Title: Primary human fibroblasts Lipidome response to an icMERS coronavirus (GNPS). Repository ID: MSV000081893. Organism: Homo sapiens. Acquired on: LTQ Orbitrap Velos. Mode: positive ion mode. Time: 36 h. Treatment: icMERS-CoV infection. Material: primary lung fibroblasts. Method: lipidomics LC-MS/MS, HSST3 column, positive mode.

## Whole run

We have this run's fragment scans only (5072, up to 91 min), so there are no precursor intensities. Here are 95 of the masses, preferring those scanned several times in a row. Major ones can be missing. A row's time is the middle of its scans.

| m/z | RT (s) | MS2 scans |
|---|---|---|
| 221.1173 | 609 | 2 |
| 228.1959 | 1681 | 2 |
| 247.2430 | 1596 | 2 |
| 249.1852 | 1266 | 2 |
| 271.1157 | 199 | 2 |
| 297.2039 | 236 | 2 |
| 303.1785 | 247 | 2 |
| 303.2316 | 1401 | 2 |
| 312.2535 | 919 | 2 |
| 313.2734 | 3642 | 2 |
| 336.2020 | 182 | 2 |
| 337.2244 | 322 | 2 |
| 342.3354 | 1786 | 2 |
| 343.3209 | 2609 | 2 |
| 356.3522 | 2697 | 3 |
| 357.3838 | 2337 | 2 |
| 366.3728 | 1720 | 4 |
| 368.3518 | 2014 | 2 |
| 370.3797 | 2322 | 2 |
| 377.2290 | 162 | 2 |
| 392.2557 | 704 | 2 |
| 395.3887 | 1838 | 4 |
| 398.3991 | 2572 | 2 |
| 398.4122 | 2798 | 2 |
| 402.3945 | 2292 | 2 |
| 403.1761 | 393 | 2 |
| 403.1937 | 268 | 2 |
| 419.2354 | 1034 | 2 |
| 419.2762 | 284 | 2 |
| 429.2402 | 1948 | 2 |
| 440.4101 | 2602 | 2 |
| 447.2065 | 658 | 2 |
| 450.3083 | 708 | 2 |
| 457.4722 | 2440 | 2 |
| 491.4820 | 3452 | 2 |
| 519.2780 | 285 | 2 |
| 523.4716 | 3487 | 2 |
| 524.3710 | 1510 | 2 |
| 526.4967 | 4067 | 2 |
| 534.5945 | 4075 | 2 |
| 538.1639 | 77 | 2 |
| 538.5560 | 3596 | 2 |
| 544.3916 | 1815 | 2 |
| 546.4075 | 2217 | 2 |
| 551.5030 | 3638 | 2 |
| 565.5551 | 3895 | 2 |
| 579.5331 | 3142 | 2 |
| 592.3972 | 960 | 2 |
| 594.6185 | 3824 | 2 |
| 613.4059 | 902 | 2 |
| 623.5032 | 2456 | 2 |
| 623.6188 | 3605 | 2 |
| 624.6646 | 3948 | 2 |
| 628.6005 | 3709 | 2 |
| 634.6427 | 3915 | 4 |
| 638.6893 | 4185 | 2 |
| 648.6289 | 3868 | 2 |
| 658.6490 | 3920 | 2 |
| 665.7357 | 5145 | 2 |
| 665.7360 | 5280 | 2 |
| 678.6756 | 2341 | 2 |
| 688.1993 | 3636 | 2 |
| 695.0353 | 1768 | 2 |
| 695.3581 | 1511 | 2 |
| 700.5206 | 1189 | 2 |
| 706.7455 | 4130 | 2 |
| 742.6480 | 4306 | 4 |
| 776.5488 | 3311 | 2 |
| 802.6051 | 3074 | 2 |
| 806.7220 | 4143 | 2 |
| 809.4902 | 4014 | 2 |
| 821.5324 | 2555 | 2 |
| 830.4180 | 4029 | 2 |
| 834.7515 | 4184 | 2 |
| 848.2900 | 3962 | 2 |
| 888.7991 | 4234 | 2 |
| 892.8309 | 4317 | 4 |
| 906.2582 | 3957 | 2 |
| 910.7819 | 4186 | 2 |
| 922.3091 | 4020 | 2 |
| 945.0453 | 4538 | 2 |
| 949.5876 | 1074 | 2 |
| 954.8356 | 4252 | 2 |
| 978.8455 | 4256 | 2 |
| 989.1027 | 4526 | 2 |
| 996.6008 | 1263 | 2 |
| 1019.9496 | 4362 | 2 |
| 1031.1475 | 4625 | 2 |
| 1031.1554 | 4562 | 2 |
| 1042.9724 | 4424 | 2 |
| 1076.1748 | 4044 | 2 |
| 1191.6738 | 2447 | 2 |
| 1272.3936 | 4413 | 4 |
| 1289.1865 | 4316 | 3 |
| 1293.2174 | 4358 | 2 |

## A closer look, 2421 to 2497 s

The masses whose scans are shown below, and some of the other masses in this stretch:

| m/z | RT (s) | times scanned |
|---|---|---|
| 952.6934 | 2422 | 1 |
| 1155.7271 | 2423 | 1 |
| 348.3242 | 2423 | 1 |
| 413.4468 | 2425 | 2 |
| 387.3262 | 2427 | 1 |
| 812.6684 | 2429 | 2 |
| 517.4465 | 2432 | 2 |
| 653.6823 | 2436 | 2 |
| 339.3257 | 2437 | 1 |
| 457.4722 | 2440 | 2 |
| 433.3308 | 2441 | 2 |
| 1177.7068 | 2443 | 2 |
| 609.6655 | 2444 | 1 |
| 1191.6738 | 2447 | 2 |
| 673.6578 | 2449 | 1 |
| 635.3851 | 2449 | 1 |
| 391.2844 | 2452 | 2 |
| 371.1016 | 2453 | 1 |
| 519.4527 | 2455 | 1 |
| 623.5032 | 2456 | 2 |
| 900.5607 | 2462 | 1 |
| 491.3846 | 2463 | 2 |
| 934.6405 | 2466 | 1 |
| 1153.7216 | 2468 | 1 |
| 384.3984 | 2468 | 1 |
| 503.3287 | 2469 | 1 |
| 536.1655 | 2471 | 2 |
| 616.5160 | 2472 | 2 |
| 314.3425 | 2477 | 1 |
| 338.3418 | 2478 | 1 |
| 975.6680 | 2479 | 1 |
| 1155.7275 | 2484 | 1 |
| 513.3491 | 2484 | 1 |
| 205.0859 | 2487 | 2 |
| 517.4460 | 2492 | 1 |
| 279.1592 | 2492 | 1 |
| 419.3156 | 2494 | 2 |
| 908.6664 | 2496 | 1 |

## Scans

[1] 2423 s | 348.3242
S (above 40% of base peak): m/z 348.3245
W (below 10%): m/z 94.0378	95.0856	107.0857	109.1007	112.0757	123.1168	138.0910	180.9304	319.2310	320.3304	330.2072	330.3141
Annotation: Formula only (level 4): ion C23H42NO+; adduct uncertain.
Assigned peaks: 348.3245: C23H42NO+ (precursor); 330.3141: C23H40N+ (H2O lost); 320.3304: C22H42N+ (CO lost); 138.0910: C8H12NO+; 123.1168: C9H15+; 112.0757: C6H10NO+; 109.1007: C8H13+; 107.0857: C8H11+; 95.0856: C7H11+

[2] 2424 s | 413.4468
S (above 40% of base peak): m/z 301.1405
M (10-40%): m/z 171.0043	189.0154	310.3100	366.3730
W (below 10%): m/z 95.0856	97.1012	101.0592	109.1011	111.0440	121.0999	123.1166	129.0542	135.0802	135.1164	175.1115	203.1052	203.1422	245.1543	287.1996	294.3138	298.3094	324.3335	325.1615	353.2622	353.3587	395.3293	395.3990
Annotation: Low-mass fragments fit 123.1166 C9H15+, 109.1011 C8H13+, 97.1012 C7H13+, 95.0856 C7H11+.

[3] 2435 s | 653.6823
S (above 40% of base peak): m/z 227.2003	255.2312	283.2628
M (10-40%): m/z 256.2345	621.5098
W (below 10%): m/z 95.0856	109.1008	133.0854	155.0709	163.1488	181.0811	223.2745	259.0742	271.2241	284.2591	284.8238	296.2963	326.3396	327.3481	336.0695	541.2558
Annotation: Candidate ion formulas, none certain: C43H89O3+ 0.69. Top candidate: [M+H]+ of C43H88O3. If C43H89O3+: fragments: 283.2628 C18H35O2+, 255.2312 C16H31O2+, 227.2003 C14H27O2+, 95.0856 C7H11+.

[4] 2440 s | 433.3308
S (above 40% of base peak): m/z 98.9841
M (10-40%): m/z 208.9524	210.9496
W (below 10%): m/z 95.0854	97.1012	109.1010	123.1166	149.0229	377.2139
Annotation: Best ion formula, uncertain: C27H45O4+. This scan alone may not settle the call. Some main peaks are unassigned, so the spectrum may be mixed.

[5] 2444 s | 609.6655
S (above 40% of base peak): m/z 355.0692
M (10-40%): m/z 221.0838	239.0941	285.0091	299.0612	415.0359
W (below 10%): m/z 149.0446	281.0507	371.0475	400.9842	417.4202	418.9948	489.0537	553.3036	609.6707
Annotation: Reads as siloxane background ion. Estimated probability 0.95.

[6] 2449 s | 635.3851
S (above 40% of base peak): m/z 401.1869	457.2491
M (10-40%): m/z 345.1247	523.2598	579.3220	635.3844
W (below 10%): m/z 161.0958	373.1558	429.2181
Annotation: Neutral losses: C4H8 to 579.3220. Candidate ion formulas, none certain: C39H56O5P+ 0.21.

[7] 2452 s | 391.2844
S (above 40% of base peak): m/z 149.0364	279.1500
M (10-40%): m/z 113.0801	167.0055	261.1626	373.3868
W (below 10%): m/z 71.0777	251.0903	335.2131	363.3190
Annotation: Best ion formula, uncertain: C24H39O4+. This scan alone may not settle the call. Some main peaks are unassigned, so the spectrum may be mixed.

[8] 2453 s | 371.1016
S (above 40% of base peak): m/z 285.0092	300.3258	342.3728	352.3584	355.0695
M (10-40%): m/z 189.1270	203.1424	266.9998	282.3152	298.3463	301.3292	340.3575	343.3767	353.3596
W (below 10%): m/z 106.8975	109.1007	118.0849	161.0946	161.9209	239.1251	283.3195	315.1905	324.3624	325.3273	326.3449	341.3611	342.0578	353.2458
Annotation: Reads as siloxane background ion. This scan alone may not settle the call. Estimated probability 0.93.

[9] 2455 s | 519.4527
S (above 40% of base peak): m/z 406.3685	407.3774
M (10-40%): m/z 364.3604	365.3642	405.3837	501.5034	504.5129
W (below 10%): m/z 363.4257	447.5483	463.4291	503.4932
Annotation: Candidate ion formulas, none certain: C32H59N2O3+ 0.33.

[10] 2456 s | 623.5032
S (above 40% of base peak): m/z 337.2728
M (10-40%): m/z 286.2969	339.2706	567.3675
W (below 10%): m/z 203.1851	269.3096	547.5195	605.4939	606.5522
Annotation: Best ion formula, uncertain: C41H67O4+.
Assigned peaks: 605.4939: C41H65O3+ (H2O lost); 337.2728: C21H37O3+

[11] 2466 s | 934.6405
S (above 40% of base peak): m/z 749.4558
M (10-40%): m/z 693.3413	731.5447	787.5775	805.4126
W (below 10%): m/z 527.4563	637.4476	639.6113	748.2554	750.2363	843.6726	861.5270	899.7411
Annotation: Best ion formula, uncertain: C56H88NO10+. This scan alone may not settle the call.

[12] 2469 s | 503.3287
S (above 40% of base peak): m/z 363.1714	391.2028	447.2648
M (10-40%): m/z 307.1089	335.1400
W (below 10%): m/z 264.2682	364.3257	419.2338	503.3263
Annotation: [M+H]+ of C30H47O4P; a weak lead is bis(2,4-ditert-butylphenyl) ethyl phosphate, CCOP(=O)(Oc1ccc(C(C)(C)C)cc1C(C)(C)C)Oc1ccc(C(C)(C)C)cc1C(C)(C)C or something close to it. Estimated probability 0.51.
Structure candidates for C30H47O4P [M+H]+, most likely first: bis(2,4-ditert-butylphenyl) ethyl phosphate, CCOP(=O)(Oc1ccc(C(C)(C)C)cc1C(C)(C)C)Oc1ccc(C(C)(C)C)cc1C(C)(C)C (0.47); something else (0.53)
Assigned peaks: 503.3263: C30H48O4P+ (precursor); 447.2648: C26H40O4P+ (C4H8 lost); 419.2338: C24H36O4P+ (C6H12 lost); 391.2028: C22H32O4P+ (C8H16 lost); 363.1714: C20H28O4P+ (C10H20 lost); 335.1400: C18H24O4P+ (C12H24 lost); 307.1089: C16H20O4P+ (C14H28 lost)

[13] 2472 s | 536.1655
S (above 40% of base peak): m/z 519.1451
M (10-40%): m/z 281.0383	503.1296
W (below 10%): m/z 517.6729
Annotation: Reads as siloxane background ion. This scan alone may not settle the call. Estimated probability 0.93.

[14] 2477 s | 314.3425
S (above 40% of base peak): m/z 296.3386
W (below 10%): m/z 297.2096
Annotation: Best ion formula, uncertain: C20H44NO+. This scan alone may not settle the call.

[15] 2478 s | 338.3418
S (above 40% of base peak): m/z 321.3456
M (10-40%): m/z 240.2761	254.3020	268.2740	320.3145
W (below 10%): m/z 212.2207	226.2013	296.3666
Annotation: Ion formula C22H44NO+; adduct and structure open. This scan alone may not settle the call.

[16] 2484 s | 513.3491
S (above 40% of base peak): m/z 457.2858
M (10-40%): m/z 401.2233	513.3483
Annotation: Best ion formula, uncertain: C32H50O3P+. Estimated probability 0.72.
Structure candidates for C32H49O3P [M+H]+, most likely first: CC(C)COp1oc2c(C(C)(C)C)cc(C(C)(C)C)cc2c2cc(C(C)(C)C)cc(C(C)(C)C)c2o1 (0.12); CCCCOp1oc2c(C(C)(C)C)cc(C(C)(C)C)cc2c2cc(C(C)(C)C)cc(C(C)(C)C)c2o1 (in silico) (0.08); CC(C)COp1oc2c(CC(C)C)cc(CC(C)C)cc2c2cc(CC(C)C)cc(CC(C)C)c2o1 (0.04); something else (0.76)
Assigned peaks: 513.3483: C32H50O3P+ (precursor); 457.2858: C28H42O3P+ (C4H8 lost); 401.2233: C24H34O3P+ (C8H16 lost)

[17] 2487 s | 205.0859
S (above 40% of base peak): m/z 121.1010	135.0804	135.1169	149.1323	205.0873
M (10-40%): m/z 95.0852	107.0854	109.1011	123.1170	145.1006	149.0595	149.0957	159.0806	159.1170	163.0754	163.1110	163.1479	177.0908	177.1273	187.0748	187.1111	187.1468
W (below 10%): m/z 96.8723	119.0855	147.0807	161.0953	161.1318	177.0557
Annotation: Ion formula C12H13O3+; adduct and structure open.

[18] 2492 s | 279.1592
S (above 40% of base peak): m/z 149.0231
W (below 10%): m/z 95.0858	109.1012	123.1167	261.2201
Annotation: C16H23O4+; most likely C16H22O4 as [M+H]+. No structure assigned. Estimated probability 0.95.
Assigned peaks: 149.0231: C8H5O3+ (C8H18O lost); 109.1012: C8H13+ (C8H10O4 lost)

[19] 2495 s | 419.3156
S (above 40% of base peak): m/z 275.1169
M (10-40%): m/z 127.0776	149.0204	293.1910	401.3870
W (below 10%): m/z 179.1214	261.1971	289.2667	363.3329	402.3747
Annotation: Ion formula C26H43O4+; adduct and structure open. This scan alone may not settle the call. Some main peaks are unassigned, so the spectrum may be mixed.

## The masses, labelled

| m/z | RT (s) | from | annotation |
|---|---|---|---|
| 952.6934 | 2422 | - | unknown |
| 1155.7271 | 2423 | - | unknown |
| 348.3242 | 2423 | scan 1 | C23H42NO+ |
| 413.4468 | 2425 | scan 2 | unknown |
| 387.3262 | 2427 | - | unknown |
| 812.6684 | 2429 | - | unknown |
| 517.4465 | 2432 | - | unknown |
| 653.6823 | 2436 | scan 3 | unknown |
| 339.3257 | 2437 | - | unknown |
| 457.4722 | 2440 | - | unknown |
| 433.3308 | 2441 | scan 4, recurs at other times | tentatively C27H45O4+ (the spectrum may be mixed) (perhaps background, or a peak's tail) |
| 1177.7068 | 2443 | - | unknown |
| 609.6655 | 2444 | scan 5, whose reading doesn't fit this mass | unknown |
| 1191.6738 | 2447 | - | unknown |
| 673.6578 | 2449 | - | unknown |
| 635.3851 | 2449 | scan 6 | unknown |
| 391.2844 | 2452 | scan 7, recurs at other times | tentatively C24H39O4+ (the spectrum may be mixed) (perhaps background, or a peak's tail) |
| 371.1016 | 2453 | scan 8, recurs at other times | probably a siloxane background ion (perhaps background, or a peak's tail) |
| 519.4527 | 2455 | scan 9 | unknown |
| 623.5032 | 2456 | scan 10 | tentatively C41H67O4+ |
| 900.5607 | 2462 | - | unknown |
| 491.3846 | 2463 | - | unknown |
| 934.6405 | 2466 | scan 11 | tentatively C56H88NO10+ |
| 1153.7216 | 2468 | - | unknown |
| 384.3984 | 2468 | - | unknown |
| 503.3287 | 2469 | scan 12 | tentatively bis(2,4-ditert-butylphenyl) ethyl phosphate or an isomer, C30H47O4P [M+H]+, usually a lab contaminant |
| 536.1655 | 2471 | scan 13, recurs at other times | probably a siloxane background ion (perhaps background, or a peak's tail) |
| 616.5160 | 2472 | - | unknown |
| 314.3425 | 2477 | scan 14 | tentatively C20H44NO+ |
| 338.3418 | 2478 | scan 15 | probably C22H44NO+ |
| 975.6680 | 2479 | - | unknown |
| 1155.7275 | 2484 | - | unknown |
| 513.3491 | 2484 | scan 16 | tentatively C32H50O3P+ |
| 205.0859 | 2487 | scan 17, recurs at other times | probably C12H13O3+ (perhaps background, or a peak's tail) |
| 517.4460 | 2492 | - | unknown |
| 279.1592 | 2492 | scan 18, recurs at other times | probably C16H22O4 [M+H]+ (perhaps background, or a peak's tail) |
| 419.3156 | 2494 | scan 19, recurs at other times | probably C26H43O4+ (the spectrum may be mixed) (perhaps background, or a peak's tail) |
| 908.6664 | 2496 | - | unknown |